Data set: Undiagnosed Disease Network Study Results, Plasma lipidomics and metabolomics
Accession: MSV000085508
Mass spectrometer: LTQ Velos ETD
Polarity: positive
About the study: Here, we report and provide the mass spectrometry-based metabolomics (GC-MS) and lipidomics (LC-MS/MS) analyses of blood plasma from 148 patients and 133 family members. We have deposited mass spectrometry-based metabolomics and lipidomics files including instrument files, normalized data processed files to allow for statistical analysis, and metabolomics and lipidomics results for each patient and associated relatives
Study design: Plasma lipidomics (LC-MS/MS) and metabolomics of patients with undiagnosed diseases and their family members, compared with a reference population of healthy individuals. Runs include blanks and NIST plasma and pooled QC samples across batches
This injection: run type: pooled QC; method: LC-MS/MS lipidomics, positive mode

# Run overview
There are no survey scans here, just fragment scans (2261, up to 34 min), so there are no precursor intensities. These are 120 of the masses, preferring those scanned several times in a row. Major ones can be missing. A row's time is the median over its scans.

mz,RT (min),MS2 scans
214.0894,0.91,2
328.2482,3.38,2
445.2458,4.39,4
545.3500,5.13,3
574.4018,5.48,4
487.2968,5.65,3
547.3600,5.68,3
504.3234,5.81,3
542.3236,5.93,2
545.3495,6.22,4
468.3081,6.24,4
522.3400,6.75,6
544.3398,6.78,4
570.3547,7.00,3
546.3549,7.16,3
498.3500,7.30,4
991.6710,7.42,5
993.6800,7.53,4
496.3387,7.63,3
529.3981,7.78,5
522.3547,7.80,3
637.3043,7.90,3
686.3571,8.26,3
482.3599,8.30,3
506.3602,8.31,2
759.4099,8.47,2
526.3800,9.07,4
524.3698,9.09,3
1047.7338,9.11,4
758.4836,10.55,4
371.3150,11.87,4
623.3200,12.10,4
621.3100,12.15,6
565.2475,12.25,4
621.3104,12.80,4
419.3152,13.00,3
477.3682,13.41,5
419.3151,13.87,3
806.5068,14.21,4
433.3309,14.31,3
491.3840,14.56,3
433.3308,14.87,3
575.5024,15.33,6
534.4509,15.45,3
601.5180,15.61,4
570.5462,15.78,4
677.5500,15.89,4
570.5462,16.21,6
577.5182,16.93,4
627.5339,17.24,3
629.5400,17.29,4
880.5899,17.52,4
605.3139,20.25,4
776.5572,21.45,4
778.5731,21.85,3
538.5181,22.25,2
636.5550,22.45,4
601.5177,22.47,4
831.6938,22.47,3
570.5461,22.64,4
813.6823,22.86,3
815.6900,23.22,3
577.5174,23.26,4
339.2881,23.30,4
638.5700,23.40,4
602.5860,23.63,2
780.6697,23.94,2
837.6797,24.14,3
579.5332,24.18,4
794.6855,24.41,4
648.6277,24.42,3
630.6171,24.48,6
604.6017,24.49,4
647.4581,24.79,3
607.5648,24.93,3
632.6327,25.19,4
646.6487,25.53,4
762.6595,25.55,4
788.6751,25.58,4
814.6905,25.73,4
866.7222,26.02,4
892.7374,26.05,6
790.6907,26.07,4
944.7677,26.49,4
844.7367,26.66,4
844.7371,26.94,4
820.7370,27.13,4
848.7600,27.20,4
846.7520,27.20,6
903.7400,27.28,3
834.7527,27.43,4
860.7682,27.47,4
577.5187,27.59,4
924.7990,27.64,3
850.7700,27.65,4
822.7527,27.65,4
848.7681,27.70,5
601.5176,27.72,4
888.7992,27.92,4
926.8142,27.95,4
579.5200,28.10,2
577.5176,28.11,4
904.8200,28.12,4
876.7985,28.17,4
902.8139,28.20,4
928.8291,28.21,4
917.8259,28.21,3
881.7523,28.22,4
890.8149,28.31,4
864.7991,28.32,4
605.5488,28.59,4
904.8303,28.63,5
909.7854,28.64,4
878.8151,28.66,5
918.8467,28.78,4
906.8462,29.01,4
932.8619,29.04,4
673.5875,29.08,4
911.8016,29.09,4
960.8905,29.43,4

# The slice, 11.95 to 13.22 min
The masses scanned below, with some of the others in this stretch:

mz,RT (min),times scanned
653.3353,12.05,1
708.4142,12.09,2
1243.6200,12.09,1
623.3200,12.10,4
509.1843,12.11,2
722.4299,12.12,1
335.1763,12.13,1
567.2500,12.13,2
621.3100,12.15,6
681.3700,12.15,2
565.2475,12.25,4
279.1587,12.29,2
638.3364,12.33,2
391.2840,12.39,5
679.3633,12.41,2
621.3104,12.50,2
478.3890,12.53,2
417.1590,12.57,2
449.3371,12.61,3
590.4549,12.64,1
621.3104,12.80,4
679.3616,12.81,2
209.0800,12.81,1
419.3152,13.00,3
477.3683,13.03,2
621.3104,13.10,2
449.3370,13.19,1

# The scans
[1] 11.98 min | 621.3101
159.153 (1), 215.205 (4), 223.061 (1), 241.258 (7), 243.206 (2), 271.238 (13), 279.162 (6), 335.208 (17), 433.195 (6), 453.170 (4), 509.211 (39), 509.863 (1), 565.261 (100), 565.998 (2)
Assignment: Ion formula C33H51O7P2+; adduct and structure open. This scan alone may not settle the call.

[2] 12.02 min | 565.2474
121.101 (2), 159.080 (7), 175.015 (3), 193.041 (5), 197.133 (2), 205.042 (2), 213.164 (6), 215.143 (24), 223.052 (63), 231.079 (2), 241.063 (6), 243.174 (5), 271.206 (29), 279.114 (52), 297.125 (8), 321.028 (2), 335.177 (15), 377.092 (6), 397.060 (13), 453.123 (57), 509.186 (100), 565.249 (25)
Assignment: Ion formula probably C29H43O7P2+.
Peak assignments: 159.080: C11H11O+ | 213.164: C16H21+ | 215.143: C15H19O+ | 223.052: C11H12O3P+ | 241.063: C11H14O4P+ | 243.174: C17H23O+ | 271.206: C19H27O+ | 279.114: C15H20O3P+ | 297.125: C15H22O4P+ | 335.177: C19H28O3P+ | 377.092: C15H23O7P2+ loss of C14H20 | 397.060: C17H19O7P2+ loss of C12H24 | 453.123: C21H27O7P2+ loss of C8H16 | 509.186: C25H35O7P2+ loss of C4H8 | 565.249: C29H43O7P2+ (precursor)

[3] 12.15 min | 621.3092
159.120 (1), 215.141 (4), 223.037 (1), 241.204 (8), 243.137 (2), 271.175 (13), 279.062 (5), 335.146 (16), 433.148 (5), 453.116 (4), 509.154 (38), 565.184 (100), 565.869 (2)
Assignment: Ion formula C33H51O7P2+; adduct and structure open. This scan alone may not settle the call. Much of the strong signal is not assigned to this ion.

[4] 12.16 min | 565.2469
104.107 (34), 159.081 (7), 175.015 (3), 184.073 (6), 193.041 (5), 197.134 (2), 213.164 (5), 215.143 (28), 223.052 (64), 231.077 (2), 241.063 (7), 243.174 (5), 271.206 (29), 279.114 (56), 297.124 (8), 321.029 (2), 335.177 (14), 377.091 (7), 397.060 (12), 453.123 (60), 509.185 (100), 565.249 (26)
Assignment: Ion formula probably C29H43O7P2+.
Peak assignments: 159.081: C11H11O+ | 213.164: C16H21+ | 215.143: C15H19O+ | 223.052: C11H12O3P+ | 241.063: C11H14O4P+ | 243.174: C17H23O+ | 271.206: C19H27O+ | 279.114: C15H20O3P+ | 297.124: C15H22O4P+ | 335.177: C19H28O3P+ | 377.091: C15H23O7P2+ loss of C14H20 | 397.060: C17H19O7P2+ loss of C12H24 | 453.123: C21H27O7P2+ loss of C8H16 | 509.185: C25H35O7P2+ loss of C4H8 | 565.249: C29H43O7P2+ (precursor)

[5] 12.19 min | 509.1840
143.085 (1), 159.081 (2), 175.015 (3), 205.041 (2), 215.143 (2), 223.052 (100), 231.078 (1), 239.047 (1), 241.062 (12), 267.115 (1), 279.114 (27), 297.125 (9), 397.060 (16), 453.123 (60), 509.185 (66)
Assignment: Likely metal adduct ion.

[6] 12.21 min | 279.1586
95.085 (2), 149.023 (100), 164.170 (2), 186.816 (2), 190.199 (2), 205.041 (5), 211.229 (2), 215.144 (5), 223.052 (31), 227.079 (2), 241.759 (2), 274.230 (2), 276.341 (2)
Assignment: [M+H]+ of C16H22O4; a weak lead is Dibutyl phthalate, CCCCOC(=O)c1ccccc1C(=O)OCCCC or something close to it.
Peak assignments: 149.023: C8H5O3+ loss of C8H18O | 215.144: C15H19O+ loss of CH2O2 + H2O

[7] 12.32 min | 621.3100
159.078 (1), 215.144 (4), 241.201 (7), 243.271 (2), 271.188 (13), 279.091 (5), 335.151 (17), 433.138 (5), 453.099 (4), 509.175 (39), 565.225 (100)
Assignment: Ion formula C33H51O7P2+; adduct and structure open. This scan alone may not settle the call. Much of the strong signal is not assigned to this ion.

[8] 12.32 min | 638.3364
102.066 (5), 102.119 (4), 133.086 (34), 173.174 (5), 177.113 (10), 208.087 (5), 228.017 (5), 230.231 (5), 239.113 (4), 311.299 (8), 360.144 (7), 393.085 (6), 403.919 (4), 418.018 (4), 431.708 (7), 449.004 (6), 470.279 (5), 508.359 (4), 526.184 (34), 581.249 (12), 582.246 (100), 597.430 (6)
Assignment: Ion formula C33H54NO7P2+; adduct and structure open. Another ion of the same compound would help confirm this. Much of the strong signal is not assigned to this ion.

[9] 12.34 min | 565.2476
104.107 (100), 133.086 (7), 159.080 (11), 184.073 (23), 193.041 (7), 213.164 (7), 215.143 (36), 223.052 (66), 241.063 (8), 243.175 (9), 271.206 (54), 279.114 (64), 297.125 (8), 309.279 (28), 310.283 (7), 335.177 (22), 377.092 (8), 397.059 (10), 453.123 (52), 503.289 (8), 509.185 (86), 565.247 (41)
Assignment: Neutral losses: C4H8 to 509.185. By mass alone: 133.086 C6H13O3+, 104.107 C5H14NO+. No confident formula. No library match.

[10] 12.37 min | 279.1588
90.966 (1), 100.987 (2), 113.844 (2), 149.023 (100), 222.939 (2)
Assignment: Ion C16H23O4+, likely [M+H]+ of C16H22O4; structure open.
Ranked candidates for C16H22O4 [M+H]+: Dibutyl phthalate, CCCCOC(=O)c1ccccc1C(=O)OCCCC (0.27) | Diisobutyl phthalate, CC(C)COC(=O)c1ccccc1C(=O)OCC(C)C (0.06) | Octyl hydrogen phthalate, CCCCCCCCOC(=O)c1ccccc1C(=O)O (0.05) | something else (0.62)
Peak assignments: 149.023: C8H5O3+ loss of C8H18O

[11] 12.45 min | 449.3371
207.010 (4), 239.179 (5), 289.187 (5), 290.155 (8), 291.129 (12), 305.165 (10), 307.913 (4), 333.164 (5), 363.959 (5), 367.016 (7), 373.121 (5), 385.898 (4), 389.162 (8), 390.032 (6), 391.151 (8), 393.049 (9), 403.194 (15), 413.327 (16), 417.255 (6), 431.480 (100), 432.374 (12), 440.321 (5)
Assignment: Ion formula probably C26H45N2O4+. This scan alone may not settle the call. Much of the strong signal is not assigned to this ion.

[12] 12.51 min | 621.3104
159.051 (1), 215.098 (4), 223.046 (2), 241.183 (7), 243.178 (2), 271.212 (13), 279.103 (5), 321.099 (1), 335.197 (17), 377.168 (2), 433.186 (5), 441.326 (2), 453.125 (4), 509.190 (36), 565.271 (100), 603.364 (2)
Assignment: Ion formula C33H51O7P2+; adduct and structure open. This scan alone may not settle the call. Much of the strong signal is not assigned to this ion.

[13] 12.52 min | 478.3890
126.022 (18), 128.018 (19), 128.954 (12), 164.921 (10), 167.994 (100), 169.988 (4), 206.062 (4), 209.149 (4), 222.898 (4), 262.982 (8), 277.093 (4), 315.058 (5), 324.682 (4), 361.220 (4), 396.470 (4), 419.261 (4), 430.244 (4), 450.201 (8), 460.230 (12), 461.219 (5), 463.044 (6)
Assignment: Ion formula probably C29H52NO4+. This scan alone may not settle the call. Much of the strong signal is not assigned to this ion.

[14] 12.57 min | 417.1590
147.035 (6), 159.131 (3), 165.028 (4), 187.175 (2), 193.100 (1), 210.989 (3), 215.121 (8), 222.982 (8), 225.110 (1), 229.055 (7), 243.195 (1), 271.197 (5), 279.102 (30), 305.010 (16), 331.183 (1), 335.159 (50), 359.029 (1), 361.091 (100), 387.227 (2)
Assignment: Ion formula probably C19H31O6P2+. This scan alone may not settle the call. Much of the strong signal is not assigned to this ion.

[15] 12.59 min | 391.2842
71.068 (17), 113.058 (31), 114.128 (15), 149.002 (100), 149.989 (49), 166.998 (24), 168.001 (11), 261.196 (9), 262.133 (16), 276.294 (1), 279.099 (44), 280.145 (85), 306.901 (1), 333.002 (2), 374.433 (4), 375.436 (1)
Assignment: Ion formula probably C24H39O4+. This scan alone may not settle the call. Much of the strong signal is not assigned to this ion.

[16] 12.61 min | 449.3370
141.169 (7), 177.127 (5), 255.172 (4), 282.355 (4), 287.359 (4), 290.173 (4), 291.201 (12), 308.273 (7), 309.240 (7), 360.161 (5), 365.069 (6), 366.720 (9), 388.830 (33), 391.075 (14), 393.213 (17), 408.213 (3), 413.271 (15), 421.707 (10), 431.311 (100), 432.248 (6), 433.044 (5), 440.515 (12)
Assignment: Ion formula probably C26H45N2O4+. This scan alone may not settle the call. Much of the strong signal is not assigned to this ion.

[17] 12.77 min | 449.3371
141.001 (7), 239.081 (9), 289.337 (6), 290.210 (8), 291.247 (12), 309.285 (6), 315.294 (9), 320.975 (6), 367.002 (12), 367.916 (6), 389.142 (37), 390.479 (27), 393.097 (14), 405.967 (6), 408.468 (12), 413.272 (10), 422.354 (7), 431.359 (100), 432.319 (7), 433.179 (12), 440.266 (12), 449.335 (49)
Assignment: Ion formula probably C26H45N2O4+. This scan alone may not settle the call. Much of the strong signal is not assigned to this ion.

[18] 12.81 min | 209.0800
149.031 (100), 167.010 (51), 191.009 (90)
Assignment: Ion formula probably C11H13O4+. This scan alone may not settle the call. Much of the strong signal is not assigned to this ion.

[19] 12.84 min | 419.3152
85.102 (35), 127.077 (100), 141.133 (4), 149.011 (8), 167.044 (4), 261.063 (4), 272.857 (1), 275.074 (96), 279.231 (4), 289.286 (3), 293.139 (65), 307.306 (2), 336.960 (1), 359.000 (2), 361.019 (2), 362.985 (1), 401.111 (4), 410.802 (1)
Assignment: Ion formula probably C26H43O4+. This scan alone may not settle the call. Much of the strong signal is not assigned to this ion.

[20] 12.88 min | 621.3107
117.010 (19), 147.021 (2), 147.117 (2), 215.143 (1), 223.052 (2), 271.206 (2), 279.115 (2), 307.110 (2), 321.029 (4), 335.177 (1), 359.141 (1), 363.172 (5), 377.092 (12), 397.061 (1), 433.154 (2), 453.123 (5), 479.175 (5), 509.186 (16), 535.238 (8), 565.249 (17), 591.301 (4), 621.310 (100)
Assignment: Ion C33H51O7P2+, likely [M+H]+ of C33H50O7P2; structure open. This scan alone may not settle the call.
Ranked candidates for C33H50O7P2 [M+H]+: CC(C)(C)c1ccc(OP2OCC3(CO2)COP(=O)(Oc2ccc(C(C)(C)C)cc2C(C)(C)C)OC3)c(C(C)(C)C)c1 (0.29) | CC(C)(C)c1ccc(OP2(=O)OCC3(CO2)COP(=O)(c2ccc(C(C)(C)C)cc2C(C)(C)C)OC3)c(C(C)(C)C)c1 (in silico) (0.03) | something else (0.68)
Peak assignments: 147.021: C5H8O3P+ | 147.117: C11H15+ | 215.143: C15H19O+ | 223.052: C11H12O3P+ | 271.206: C19H27O+ | 279.115: C15H20O3P+ | 307.110: C16H20O4P+ | 321.029: C11H15O7P2+ | 335.177: C19H28O3P+ | 359.141: C20H24O4P+ | 363.172: C20H28O4P+ | 377.092: C15H23O7P2+ | 397.061: C17H19O7P2+ | 433.154: C19H31O7P2+ loss of C14H20 | 453.123: C21H27O7P2+ loss of C12H24 | 479.175: C24H33O6P2+ loss of C9H18O | 509.186: C25H35O7P2+ loss of C8H16 | 535.238: C28H41O6P2+ loss of C5H10O | 565.249: C29H43O7P2+ loss of C4H8 | 591.301: C32H49O6P2+ loss of CH2O | 621.310: C33H51O7P2+ (precursor)

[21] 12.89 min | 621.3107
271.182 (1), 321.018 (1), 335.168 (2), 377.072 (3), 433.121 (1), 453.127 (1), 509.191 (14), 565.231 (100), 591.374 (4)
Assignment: Ion formula C33H51O7P2+; adduct and structure open. This scan alone may not settle the call. Much of the strong signal is not assigned to this ion.

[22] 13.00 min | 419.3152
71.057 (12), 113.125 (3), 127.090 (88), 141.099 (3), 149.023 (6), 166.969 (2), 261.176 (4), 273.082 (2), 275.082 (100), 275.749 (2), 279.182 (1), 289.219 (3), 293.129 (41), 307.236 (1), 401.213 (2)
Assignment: Ion formula probably C26H43O4+. This scan alone may not settle the call. Much of the strong signal is not assigned to this ion.

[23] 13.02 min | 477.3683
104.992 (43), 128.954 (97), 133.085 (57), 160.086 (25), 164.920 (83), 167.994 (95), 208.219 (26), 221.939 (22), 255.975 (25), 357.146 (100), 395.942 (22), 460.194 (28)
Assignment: Ion formula probably C28H49N2O4+. This scan alone may not settle the call.

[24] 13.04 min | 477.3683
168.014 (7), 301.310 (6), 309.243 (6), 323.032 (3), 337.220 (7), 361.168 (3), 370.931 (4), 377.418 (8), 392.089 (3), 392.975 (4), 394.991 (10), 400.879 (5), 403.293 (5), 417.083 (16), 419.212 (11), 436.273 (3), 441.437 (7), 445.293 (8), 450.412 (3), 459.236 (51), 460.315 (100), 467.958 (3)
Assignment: Ion formula probably C28H49N2O4+. This scan alone may not settle the call. Much of the strong signal is not assigned to this ion.

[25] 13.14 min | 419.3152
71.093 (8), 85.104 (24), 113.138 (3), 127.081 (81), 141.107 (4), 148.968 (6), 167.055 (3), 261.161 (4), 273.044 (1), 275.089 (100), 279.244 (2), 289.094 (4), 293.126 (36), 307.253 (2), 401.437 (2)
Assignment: Ion formula probably C26H43O4+. This scan alone may not settle the call. Much of the strong signal is not assigned to this ion.

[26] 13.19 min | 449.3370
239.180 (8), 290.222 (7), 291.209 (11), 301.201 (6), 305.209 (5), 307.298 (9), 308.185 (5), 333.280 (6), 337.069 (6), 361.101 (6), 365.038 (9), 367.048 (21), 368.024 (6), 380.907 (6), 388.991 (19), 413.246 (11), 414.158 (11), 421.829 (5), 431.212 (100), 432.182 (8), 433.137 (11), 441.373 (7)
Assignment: Ion formula probably C26H45N2O4+. This scan alone may not settle the call. Much of the strong signal is not assigned to this ion.

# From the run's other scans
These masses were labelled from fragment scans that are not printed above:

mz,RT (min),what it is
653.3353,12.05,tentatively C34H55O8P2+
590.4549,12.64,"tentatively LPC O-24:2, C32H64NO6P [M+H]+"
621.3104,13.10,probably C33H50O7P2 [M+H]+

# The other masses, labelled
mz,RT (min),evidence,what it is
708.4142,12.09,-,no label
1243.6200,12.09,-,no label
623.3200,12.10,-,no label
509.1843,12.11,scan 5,probably a metal adduct ion
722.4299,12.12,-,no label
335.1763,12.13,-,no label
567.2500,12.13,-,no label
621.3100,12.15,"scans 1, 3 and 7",probably C33H51O7P2+
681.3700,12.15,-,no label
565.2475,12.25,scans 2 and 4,tentatively C29H43O7P2+
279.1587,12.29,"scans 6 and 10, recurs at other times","tentatively Dibutyl phthalate or an isomer, C16H22O4 [M+H]+, usually a lab contaminant (perhaps background, or a peak's tail)"
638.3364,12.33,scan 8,probably C33H54NO7P2+ (the spectrum may be mixed)
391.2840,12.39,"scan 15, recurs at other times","tentatively C24H39O4+ (the spectrum may be mixed) (perhaps background, or a peak's tail)"
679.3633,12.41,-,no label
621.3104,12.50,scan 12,probably C33H51O7P2+ (the spectrum may be mixed)
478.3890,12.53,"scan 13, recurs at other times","tentatively C29H52NO4+ (the spectrum may be mixed) (perhaps background, or a peak's tail)"
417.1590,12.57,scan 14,tentatively C19H31O6P2+ (the spectrum may be mixed)
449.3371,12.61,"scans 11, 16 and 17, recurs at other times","tentatively C26H45N2O4+ (the spectrum may be mixed) (perhaps background, or a peak's tail)"
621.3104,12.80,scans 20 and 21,probably C33H50O7P2 [M+H]+
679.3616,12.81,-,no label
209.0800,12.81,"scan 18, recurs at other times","tentatively C11H13O4+ (the spectrum may be mixed) (perhaps background, or a peak's tail)"
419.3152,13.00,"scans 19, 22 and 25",tentatively C26H43O4+ (the spectrum may be mixed)
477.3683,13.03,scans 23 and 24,tentatively C28H49N2O4+
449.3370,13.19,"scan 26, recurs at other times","tentatively C26H45N2O4+ (the spectrum may be mixed) (perhaps background, or a peak's tail)"